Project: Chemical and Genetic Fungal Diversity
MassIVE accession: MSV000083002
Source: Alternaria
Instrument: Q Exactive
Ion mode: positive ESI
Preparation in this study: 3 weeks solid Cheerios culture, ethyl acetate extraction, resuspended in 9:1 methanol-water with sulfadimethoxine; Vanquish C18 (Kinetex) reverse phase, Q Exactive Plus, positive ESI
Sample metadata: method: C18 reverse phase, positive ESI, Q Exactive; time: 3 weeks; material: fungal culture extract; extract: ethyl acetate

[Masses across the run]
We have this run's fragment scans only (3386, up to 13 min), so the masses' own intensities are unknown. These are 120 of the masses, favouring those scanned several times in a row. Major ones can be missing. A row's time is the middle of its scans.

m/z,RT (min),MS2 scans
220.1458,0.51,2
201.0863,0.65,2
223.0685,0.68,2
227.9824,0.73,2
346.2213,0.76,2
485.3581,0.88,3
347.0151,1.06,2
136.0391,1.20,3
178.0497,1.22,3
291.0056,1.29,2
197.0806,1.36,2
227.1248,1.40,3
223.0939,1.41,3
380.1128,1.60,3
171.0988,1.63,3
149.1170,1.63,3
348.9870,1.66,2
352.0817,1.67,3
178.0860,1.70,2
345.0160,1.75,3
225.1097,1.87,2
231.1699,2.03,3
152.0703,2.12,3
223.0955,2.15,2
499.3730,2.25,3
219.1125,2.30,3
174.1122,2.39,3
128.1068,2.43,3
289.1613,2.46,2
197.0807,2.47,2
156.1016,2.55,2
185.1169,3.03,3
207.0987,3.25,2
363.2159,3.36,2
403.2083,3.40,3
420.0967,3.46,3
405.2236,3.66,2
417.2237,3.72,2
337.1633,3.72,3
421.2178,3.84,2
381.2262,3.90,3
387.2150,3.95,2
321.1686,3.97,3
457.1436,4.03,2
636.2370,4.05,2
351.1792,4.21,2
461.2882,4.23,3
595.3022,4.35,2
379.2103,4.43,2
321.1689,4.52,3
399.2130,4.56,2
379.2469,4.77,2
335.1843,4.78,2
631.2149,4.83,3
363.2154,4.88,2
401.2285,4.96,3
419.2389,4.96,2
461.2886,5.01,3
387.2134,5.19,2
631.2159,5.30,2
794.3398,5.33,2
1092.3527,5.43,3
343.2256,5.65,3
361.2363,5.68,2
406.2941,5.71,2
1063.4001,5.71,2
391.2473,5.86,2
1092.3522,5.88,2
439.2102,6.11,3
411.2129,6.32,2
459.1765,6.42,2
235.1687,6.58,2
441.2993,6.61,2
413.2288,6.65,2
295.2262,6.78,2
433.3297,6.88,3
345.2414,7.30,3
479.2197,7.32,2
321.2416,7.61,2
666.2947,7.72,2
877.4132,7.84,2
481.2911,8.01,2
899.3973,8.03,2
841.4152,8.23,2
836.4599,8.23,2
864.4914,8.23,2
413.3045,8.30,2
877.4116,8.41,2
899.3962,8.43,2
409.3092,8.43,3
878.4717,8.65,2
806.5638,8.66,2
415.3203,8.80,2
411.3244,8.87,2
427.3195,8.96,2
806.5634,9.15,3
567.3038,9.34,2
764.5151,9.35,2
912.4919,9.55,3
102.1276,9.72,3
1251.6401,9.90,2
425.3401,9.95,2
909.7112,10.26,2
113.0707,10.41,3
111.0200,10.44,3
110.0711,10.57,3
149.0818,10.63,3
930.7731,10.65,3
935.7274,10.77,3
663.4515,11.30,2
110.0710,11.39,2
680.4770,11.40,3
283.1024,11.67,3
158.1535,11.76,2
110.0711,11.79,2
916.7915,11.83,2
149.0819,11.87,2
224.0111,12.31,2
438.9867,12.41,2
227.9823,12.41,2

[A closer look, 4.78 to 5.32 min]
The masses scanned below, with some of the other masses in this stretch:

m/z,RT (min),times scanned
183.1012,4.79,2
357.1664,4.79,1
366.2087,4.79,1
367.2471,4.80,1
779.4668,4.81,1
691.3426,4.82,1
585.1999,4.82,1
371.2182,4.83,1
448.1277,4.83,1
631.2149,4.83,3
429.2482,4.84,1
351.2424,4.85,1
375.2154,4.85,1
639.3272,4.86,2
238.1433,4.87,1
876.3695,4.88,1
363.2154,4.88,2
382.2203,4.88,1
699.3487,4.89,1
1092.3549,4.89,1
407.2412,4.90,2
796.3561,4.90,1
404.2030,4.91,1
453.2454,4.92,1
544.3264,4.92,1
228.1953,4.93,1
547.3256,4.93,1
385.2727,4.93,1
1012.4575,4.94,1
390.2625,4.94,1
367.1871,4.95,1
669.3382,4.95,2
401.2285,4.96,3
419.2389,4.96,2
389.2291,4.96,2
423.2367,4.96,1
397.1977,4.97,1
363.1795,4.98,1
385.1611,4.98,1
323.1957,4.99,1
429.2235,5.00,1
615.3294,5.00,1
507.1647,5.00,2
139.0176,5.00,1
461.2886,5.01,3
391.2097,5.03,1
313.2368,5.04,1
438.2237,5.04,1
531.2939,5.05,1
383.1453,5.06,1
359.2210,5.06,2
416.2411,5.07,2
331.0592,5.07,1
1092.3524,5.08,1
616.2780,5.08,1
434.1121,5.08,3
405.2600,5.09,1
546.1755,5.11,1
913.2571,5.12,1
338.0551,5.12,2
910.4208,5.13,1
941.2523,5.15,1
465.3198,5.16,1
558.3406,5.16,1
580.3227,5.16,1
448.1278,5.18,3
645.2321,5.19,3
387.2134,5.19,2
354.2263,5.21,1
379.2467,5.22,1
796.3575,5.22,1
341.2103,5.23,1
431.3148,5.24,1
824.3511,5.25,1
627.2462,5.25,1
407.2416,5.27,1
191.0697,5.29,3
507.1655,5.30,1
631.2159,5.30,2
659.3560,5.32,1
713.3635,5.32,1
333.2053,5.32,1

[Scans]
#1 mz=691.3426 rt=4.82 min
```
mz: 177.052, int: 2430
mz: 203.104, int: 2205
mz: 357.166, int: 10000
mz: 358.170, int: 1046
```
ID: Tentative composition C38H52NaO10+. This ion alone may not settle the call.
Fragment ions:
- 357.166 = C19H26NaO5+
- 203.104 = C11H16NaO2+
- 177.052 = C8H10NaO3+

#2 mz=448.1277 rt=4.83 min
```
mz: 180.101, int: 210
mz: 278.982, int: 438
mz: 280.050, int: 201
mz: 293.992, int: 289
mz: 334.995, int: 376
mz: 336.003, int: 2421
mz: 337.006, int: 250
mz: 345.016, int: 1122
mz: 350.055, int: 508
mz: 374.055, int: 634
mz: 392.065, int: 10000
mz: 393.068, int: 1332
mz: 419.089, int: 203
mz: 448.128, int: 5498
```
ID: Reads as metal adduct ion.

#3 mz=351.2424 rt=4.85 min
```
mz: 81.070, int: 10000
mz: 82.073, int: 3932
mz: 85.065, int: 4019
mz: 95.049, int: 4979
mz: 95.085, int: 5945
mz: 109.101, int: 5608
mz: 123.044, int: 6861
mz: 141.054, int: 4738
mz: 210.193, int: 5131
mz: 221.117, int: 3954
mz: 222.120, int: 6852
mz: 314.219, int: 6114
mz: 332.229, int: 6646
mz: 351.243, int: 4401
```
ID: Low-mass fragments fit 141.054 C7H9O3+, 123.044 C7H7O2+, 109.101 C8H13+, 95.085 C7H11+, 95.049 C6H7O+, 85.065 C5H9O+, 81.070 C6H9+.

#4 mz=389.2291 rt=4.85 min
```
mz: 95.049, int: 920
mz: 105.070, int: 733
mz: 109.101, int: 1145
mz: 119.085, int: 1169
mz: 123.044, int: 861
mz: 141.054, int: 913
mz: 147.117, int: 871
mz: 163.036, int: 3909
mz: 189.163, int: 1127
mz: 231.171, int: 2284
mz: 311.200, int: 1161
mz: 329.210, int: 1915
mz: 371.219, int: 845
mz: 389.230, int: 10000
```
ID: C21H34NaO5+; most likely C21H34O5 as [M+Na]+. No structure assigned.
Fragment ions:
- 389.230 = precursor
- 371.219 = C21H32NaO4+ loss of H2O
- 329.210 = C21H29O3+
- 311.200 = C21H27O2+
- 231.171 = C14H24NaO+
- 189.163 = C14H21+
- 163.036 = C7H8NaO3+
- 147.117 = C11H15+
- 141.054 = C7H9O3+
- 123.044 = C7H7O2+
- 119.085 = C9H11+
- 109.101 = C8H13+
- 105.070 = C8H9+
- 95.049 = C6H7O+

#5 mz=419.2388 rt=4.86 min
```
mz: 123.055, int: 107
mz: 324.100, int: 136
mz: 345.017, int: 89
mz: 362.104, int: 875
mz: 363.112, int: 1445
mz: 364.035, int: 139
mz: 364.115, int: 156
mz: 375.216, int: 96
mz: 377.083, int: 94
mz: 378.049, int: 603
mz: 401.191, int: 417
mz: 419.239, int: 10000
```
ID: Ion formula C22H36NaO6+; adduct and structure open. This scan alone may not settle the call.

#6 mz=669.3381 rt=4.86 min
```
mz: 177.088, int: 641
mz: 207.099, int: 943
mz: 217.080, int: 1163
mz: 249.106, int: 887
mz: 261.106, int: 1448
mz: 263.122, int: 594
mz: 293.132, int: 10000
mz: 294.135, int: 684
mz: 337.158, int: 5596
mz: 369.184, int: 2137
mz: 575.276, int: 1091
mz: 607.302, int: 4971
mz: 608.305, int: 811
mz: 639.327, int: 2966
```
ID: Tentative composition C24H46N12NaO9+.
Fragment ions:
- 639.327 = C23H44N12NaO8+ loss of CH2O
- 607.302 = C22H40N12NaO7+ loss of C2H6O2
- 263.122 = C9H16N6NaO2+
- 261.106 = C9H14N6NaO2+
- 249.106 = C8H14N6NaO2+
- 217.080 = C7H10N6NaO+
Ranked candidates for C24H46N12O9 [M+Na]+:
- 0.18 COCN(COC)c1nc(NCOCNc2nc(N(COC)COC)nc(N(COC)COC)n2)nc(N(COC)COC)n1
- 0.82 none of these

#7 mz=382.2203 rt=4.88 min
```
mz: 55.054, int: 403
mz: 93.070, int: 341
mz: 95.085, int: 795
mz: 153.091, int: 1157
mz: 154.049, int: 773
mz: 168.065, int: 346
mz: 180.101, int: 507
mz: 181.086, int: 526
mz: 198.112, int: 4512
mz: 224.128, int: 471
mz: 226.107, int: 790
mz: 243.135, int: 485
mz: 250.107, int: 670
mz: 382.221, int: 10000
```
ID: Candidate ion formulas, none certain: C20H32NO6+ 0.35. Low-mass fragments fit 168.065 C8H10NO3+, 154.049 C7H8NO3+, 95.085 C7H11+, 93.070 C7H9+, 55.054 C4H7+.

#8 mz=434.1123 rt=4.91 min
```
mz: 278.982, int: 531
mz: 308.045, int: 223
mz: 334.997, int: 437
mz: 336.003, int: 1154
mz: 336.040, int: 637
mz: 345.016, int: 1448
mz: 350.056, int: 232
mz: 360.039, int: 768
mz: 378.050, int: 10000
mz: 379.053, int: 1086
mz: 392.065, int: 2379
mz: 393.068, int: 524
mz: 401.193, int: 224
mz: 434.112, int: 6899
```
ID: Losses from the precursor: C3H6 to 392.065, C4H8 to 378.050.

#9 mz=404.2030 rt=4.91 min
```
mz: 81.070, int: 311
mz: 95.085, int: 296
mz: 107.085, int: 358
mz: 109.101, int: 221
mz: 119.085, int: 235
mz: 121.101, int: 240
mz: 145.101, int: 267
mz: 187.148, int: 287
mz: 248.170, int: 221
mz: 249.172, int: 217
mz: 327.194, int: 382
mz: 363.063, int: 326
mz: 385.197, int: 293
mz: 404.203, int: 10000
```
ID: Tentative composition C20H31NNaO6+. This ion alone may not settle the call.
Fragment ions:
- 404.203 = precursor
- 249.172 = C15H23NO2+•
- 187.148 = C14H19+
- 145.101 = C11H13+
- 121.101 = C9H13+
- 119.085 = C9H11+
- 109.101 = C8H13+
- 107.085 = C8H11+
- 95.085 = C7H11+
- 81.070 = C6H9+

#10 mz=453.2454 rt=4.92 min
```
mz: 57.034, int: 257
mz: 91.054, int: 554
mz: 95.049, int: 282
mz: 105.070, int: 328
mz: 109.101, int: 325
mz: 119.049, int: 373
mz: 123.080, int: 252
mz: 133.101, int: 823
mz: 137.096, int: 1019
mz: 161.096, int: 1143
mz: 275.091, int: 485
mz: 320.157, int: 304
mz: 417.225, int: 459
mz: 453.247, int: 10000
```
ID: Losses from the precursor: 2 H2O to 417.225. Low-mass fragments fit 137.096 C9H13O+, 133.101 C10H13+, 123.080 C8H11O+, 109.101 C8H13+, 105.070 C8H9+, 95.049 C6H7O+, 91.054 C7H7+, 57.034 C3H5O+. Possible markers: 91.054 (benzyl or tropylium).

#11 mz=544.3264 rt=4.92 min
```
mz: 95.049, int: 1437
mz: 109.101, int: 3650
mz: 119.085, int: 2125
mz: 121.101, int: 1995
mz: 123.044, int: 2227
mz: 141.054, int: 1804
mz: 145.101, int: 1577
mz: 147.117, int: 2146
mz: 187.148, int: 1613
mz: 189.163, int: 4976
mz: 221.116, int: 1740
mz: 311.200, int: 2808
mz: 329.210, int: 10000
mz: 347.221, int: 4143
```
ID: Candidate ion formulas, none certain: C31H46NO7+ 0.55. If C31H46NO7+: fragment formulas: 347.221 C21H31O4+, 329.210 C21H29O3+, 311.200 C21H27O2+, 221.116 C13H17O3+, 189.163 C14H21+, 187.148 C14H19+, 147.117 C11H15+, 145.101 C11H13+, 141.054 C7H9O3+, 123.044 C7H7O2+, 121.101 C9H13+, 119.085 C9H11+, 109.101 C8H13+, 95.049 C6H7O+.

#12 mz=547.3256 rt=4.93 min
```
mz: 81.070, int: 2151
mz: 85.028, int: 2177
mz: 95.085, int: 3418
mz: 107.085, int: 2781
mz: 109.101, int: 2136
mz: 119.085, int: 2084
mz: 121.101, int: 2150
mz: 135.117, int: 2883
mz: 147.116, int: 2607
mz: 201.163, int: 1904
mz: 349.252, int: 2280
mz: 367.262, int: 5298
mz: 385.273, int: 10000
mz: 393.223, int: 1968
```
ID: C31H47O8+; most likely C31H46O8 as [M+H]+. No structure assigned.
Fragment ions:
- 385.273 = C25H37O3+
- 367.262 = C25H35O2+
- 349.252 = C25H33O+
- 201.163 = C15H21+
- 147.116 = C11H15+
- 135.117 = C10H15+
- 121.101 = C9H13+
- 119.085 = C9H11+
- 109.101 = C8H13+
- 107.085 = C8H11+
- 95.085 = C7H11+
- 85.028 = C4H5O2+
- 81.070 = C6H9+

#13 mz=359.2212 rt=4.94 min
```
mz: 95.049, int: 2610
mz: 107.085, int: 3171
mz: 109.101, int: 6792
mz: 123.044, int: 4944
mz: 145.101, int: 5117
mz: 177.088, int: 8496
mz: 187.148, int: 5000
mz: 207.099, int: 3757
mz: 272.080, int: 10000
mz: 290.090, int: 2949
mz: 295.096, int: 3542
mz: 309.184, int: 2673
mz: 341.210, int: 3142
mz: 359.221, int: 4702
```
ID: Ion formula C22H31O4+; adduct and structure open.
Fragment ions:
- 359.221 = precursor
- 341.210 = C22H29O3+ loss of H2O
- 309.184 = C21H25O2+
- 187.148 = C14H19+
- 145.101 = C11H13+
- 123.044 = C7H7O2+
- 109.101 = C8H13+
- 107.085 = C8H11+
- 95.049 = C6H7O+

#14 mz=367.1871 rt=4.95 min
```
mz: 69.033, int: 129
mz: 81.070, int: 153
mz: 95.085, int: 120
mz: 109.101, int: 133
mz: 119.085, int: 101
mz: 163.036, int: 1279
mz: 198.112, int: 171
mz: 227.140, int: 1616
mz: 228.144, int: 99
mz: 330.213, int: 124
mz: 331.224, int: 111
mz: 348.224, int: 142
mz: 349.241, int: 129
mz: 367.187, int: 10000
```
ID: C21H28NaO4+; most likely C21H28O4 as [M+Na]+. No structure assigned.
Fragment ions:
- 367.187 = precursor
- 227.140 = C14H20NaO+
- 163.036 = C7H8NaO3+
- 119.085 = C9H11+
- 109.101 = C8H13+
- 95.085 = C7H11+
- 81.070 = C6H9+
- 69.033 = C4H5O+
Ranked candidates for C21H28O4 [M+Na]+:
- 0.16 CC1CC(=O)C2=C(O1)OC1(C)CCC3C(C)(C)C=CC(=O)C3(C)C1C2
- 0.09 CC1CC2=C(CC3C(C)(CCC4C(C)(C)C=CC(=O)C43C)O2)C(=O)O1
- 0.05 CC(C=O)=CCCC(C)C1=CCC2(C)OC3=C(CC12)C(=O)CCC3O
- 0.70 none of these

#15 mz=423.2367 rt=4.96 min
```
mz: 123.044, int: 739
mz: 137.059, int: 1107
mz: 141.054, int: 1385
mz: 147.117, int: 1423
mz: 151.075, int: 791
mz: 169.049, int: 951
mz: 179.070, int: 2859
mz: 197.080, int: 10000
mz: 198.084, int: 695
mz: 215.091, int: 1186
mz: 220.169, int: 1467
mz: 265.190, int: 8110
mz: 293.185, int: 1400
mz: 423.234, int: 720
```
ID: Tentative composition C23H35O7+. This ion alone may not settle the call.
Fragment ions:
- 423.234 = precursor
- 215.091 = C10H15O5+
- 197.080 = C10H13O4+
- 179.070 = C10H11O3+
- 169.049 = C8H9O4+
- 151.075 = C9H11O2+
- 147.117 = C11H15+
- 141.054 = C7H9O3+
- 137.059 = C8H9O2+
- 123.044 = C7H7O2+

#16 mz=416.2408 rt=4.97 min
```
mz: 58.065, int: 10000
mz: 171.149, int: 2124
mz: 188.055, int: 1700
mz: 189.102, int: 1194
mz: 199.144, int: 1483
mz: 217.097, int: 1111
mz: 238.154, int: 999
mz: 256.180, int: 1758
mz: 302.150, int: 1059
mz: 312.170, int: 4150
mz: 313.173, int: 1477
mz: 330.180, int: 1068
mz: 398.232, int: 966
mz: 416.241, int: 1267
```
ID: Tentative composition C24H34NO5+. This scan alone may not settle the call.

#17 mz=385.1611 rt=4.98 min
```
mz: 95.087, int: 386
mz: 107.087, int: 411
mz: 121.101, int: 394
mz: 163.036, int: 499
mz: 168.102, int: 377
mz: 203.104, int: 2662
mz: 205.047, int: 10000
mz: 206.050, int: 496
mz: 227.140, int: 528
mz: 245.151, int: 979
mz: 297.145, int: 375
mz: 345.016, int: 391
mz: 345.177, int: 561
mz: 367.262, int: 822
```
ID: Unknown.

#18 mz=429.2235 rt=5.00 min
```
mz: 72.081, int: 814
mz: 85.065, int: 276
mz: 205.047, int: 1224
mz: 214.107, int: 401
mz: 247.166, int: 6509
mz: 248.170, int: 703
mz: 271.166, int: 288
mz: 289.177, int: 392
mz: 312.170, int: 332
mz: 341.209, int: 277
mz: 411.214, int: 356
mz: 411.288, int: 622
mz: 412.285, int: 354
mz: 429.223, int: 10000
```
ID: Tentative composition C23H34NaO6+.
Fragment ions:
- 429.223 = precursor
- 411.214 = C23H32NaO5+ loss of H2O
- 341.209 = C20H30NaO3+ loss of C3H4O3
- 289.177 = C16H26NaO3+
- 271.166 = C16H24NaO2+
- 247.166 = C14H24NaO2+
- 205.047 = C9H10NaO4+
- 85.065 = C5H9O+

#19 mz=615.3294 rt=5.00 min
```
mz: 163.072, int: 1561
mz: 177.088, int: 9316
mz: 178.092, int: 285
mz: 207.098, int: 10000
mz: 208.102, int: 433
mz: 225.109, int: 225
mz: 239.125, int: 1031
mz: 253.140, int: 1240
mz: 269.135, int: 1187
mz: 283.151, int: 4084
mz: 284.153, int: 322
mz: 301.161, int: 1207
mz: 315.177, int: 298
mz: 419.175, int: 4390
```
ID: Unassigned.

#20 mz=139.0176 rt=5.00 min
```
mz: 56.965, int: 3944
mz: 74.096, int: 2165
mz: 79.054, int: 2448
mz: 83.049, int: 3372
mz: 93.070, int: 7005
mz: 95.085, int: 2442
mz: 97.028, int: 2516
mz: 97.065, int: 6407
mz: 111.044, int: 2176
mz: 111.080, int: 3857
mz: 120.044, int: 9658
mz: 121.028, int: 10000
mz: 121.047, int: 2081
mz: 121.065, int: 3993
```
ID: Likely calcium adduct ion: CaC4H7N2O+. This scan alone may not settle the call.

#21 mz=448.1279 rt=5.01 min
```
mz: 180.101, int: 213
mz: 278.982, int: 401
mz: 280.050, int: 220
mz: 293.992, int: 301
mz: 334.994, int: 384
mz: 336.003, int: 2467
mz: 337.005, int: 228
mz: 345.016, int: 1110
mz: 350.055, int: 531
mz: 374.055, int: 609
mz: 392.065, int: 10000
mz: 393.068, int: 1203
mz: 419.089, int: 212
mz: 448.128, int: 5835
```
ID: Reads as metal adduct ion.

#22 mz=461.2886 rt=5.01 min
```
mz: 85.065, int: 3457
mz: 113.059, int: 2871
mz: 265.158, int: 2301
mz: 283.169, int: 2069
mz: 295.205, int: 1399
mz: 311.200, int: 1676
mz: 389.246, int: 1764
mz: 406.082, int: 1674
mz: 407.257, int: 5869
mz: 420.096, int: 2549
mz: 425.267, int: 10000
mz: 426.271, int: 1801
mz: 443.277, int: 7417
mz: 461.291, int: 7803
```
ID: C27H41O6+; most likely C27H40O6 as [M+H]+. No structure assigned.
Fragment ions:
- 461.291 = precursor
- 443.277 = C27H39O5+ loss of H2O
- 425.267 = C27H37O4+ loss of 2 H2O
- 407.257 = C27H35O3+ loss of 3 H2O
- 389.246 = C27H33O2+
- 311.200 = C21H27O2+
- 295.205 = C21H27O+
- 283.169 = C19H23O2+
- 113.059 = C6H9O2+
- 85.065 = C5H9O+

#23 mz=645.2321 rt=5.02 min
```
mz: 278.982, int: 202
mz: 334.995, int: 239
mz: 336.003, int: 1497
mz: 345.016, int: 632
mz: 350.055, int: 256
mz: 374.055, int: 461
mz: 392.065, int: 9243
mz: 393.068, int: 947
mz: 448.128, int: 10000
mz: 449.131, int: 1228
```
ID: Tentative composition C33H39O13+. What was isolated is the M+2 isotope of that ion.

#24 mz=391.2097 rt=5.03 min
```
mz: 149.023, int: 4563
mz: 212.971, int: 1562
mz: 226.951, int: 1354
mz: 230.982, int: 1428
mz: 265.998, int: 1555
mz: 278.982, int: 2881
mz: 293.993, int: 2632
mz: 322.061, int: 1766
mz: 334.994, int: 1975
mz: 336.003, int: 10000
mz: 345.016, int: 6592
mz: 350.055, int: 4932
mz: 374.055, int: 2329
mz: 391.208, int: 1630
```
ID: Reads as metal adduct ion.

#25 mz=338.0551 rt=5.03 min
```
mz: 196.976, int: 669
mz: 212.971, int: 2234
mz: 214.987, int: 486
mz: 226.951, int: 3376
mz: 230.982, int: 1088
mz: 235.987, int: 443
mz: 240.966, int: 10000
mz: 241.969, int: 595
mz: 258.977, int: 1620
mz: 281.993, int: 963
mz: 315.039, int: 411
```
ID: Reads as inorganic or metal-containing ion.

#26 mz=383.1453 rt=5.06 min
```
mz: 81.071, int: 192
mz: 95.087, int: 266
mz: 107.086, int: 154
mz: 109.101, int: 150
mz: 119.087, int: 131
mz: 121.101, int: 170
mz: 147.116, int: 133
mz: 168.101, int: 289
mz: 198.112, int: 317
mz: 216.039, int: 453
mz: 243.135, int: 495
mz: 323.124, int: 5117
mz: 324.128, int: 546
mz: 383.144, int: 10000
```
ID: C20H24NaO6+; most likely C20H24O6 as [M+Na]+. No structure assigned.
Fragment ions:
- 383.144 = precursor
- 323.124 = C18H20NaO4+ loss of C2H4O2
- 243.135 = C14H20NaO2+

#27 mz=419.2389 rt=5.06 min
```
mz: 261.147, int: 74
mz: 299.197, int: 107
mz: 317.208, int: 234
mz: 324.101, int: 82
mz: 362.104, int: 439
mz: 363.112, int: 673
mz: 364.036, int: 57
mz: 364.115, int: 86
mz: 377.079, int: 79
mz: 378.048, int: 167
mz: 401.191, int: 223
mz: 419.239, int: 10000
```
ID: Ion formula C22H36NaO6+; adduct and structure open. This scan alone may not settle the call.

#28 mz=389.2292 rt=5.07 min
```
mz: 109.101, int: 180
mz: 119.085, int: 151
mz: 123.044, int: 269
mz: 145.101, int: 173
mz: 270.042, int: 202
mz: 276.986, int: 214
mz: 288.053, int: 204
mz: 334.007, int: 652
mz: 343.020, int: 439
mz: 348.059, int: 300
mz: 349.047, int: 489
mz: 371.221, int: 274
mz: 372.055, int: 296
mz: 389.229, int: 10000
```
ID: Tentative composition C21H34NaO5+. The call may need more than this one scan.

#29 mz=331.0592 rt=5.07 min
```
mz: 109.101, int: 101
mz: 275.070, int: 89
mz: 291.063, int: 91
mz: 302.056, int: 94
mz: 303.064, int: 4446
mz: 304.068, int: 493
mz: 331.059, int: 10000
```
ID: Tentative composition C20H11O5+.
Fragment ions:
- 331.059 = precursor
- 303.064 = C19H11O4+ loss of CO
Ranked candidates for C20H10O5 [M+H]+:
- 0.25 O=C1C(O)=c2c(c3ccc(=O)c4c(O)ccc2c4-3)-c2cccc(O)c21
- 0.75 none of these

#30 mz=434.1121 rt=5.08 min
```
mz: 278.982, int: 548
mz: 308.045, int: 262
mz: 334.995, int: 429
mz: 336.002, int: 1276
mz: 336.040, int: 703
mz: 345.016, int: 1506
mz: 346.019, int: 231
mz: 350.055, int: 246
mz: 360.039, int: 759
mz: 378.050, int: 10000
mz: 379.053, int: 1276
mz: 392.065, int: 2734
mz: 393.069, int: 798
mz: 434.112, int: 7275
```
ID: Candidate ion formulas, none certain: C17H26NO8P2+ 0.42. Losses from the precursor: C3H6 to 392.065, C4H8 to 378.050.

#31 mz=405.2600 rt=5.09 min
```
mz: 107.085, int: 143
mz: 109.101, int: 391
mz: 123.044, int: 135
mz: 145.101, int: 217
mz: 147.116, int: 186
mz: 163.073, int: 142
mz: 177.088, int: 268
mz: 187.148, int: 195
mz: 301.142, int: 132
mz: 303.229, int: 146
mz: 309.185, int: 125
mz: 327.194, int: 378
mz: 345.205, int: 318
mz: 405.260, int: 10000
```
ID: C22H38NaO5+; most likely C22H38O5 as [M+Na]+. No structure assigned. This scan alone may not settle the call.
Fragment ions:
- 405.260 = precursor
- 303.229 = C18H32NaO2+
- 187.148 = C14H19+
- 177.088 = C9H14NaO2+
- 163.073 = C8H12NaO2+
- 147.116 = C11H15+
- 145.101 = C11H13+
- 123.044 = C7H7O2+
- 109.101 = C8H13+
- 107.085 = C8H11+

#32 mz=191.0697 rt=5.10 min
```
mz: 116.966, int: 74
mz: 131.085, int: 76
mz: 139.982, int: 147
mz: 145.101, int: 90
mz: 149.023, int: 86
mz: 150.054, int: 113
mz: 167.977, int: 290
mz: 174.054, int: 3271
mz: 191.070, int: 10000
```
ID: Tentative composition C11H11O3+. This scan alone may not settle the call.

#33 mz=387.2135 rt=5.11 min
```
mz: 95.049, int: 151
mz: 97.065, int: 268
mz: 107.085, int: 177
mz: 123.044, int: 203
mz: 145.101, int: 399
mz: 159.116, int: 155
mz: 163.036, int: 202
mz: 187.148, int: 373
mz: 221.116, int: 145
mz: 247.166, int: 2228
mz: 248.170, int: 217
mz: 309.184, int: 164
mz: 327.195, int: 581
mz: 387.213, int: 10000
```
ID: C21H32NaO5+; most likely C21H32O5 as [M+Na]+. No structure assigned.
Fragment ions:
- 387.213 = precursor
- 327.195 = C21H27O3+
- 309.184 = C21H25O2+
- 247.166 = C14H24NaO2+
- 221.116 = C13H17O3+
- 187.148 = C14H19+
- 163.036 = C7H8NaO3+
- 159.116 = C12H15+
- 145.101 = C11H13+
- 123.044 = C7H7O2+
- 107.085 = C8H11+
- 97.065 = C6H9O+
- 95.049 = C6H7O+

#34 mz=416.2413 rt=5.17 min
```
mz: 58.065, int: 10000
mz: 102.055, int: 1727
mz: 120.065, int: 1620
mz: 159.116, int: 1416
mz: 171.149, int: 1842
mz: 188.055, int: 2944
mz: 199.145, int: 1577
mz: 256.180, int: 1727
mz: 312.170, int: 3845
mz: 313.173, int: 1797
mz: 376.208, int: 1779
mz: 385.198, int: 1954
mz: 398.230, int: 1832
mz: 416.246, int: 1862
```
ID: C24H34NO5+; most likely C24H33NO5 as [M+H]+. No structure assigned. This scan alone may not settle the call.
Fragment ions:
- 416.246 = precursor
- 398.230 = C24H32NO4+ loss of H2O
- 188.055 = C7H10NO5+
- 159.116 = C12H15+
- 120.065 = C4H10NO3+
- 102.055 = C4H8NO2+
- 58.065 = C3H8N+

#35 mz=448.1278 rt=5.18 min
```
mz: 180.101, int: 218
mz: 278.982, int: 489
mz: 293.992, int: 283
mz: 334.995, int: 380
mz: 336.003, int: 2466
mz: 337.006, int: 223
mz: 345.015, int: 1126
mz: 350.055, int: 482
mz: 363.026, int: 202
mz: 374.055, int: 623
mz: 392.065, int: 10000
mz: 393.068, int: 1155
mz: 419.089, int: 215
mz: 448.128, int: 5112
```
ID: Reads as metal adduct ion.

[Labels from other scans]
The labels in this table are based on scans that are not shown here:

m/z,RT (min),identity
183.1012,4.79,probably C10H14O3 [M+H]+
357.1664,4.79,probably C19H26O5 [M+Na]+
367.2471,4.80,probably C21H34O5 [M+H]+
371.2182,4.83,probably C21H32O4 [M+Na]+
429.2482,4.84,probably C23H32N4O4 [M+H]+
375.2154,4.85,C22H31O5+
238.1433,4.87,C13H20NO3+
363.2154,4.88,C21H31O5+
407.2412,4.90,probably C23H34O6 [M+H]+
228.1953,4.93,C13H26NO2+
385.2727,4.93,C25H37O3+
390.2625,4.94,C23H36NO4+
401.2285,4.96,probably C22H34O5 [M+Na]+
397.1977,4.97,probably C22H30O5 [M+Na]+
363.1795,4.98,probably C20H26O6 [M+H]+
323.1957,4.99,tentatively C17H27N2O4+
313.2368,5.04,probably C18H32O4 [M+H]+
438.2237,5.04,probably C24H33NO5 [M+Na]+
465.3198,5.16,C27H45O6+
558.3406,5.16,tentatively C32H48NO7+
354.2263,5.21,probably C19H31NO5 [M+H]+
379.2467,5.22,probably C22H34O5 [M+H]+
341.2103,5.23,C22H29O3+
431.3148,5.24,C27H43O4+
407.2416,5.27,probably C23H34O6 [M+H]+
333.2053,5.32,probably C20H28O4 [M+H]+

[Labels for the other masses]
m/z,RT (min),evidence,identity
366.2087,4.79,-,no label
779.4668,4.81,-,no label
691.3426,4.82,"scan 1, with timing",probably [2M+Na]+ of the molecule that gives 357.1664 (C19H26O5)
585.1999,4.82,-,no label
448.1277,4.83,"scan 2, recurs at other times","probably a metal adduct ion (perhaps background, or a peak's tail)"
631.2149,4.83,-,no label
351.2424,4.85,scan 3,no label
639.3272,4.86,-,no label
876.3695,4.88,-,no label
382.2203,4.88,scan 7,no label
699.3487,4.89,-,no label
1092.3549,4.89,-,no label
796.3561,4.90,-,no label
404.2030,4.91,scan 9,tentatively C20H31NNaO6+
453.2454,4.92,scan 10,no label
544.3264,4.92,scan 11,no label
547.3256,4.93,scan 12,probably C31H46O8 [M+H]+
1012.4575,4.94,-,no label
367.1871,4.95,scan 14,probably C21H28O4 [M+Na]+
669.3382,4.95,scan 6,tentatively C24H46N12NaO9+
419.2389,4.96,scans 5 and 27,probably C22H36NaO6+
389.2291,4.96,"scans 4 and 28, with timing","probably C21H34O5 [M+Na]+, though it may just be [M+H-H2O]+ of the molecule that gives 407.2412 (C23H34O6)"
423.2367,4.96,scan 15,tentatively C23H35O7+
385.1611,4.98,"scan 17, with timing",probably [M+Na]+ of the molecule that gives 363.1795 (C20H26O6)
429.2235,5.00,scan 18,tentatively C23H34NaO6+
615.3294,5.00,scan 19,no label
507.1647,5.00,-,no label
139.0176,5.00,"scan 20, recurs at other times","probably a calcium adduct ion (perhaps background, or a peak's tail)"
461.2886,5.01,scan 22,probably C27H40O6 [M+H]+
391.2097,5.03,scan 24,probably a metal adduct ion
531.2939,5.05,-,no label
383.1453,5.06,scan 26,probably C20H24O6 [M+Na]+
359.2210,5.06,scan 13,C22H31O4+
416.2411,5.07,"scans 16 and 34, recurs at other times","probably C24H33NO5 [M+H]+ (perhaps background, or a peak's tail)"
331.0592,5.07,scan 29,tentatively C20H11O5+
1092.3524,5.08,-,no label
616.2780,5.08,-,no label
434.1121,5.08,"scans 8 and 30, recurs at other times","no label (perhaps background, or a peak's tail)"
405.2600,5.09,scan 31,probably C22H38O5 [M+Na]+
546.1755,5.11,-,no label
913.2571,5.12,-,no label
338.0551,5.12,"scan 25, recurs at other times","probably an inorganic or metal-containing ion (perhaps background, or a peak's tail)"
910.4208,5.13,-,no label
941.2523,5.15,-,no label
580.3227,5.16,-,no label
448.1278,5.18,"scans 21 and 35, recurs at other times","probably a metal adduct ion (perhaps background, or a peak's tail)"
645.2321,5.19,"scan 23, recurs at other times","perhaps an isotope peak of C33H39O13+ (perhaps background, or a peak's tail)"
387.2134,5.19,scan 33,probably C21H32O5 [M+Na]+
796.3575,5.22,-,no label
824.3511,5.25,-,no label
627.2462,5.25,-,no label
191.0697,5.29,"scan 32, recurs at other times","tentatively C11H11O3+ (perhaps background, or a peak's tail)"
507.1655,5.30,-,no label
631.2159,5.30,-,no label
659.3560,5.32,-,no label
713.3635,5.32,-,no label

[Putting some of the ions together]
- At 4.79 min, 2 masses probably come from one molecule, C19H26O5: 357.1664 [M+Na]+ and 691.3426 [2M+Na]+.
- At 4.98 min, 2 masses probably come from one molecule, C20H26O6: 363.1795 [M+H]+ and 385.1611 [M+Na]+.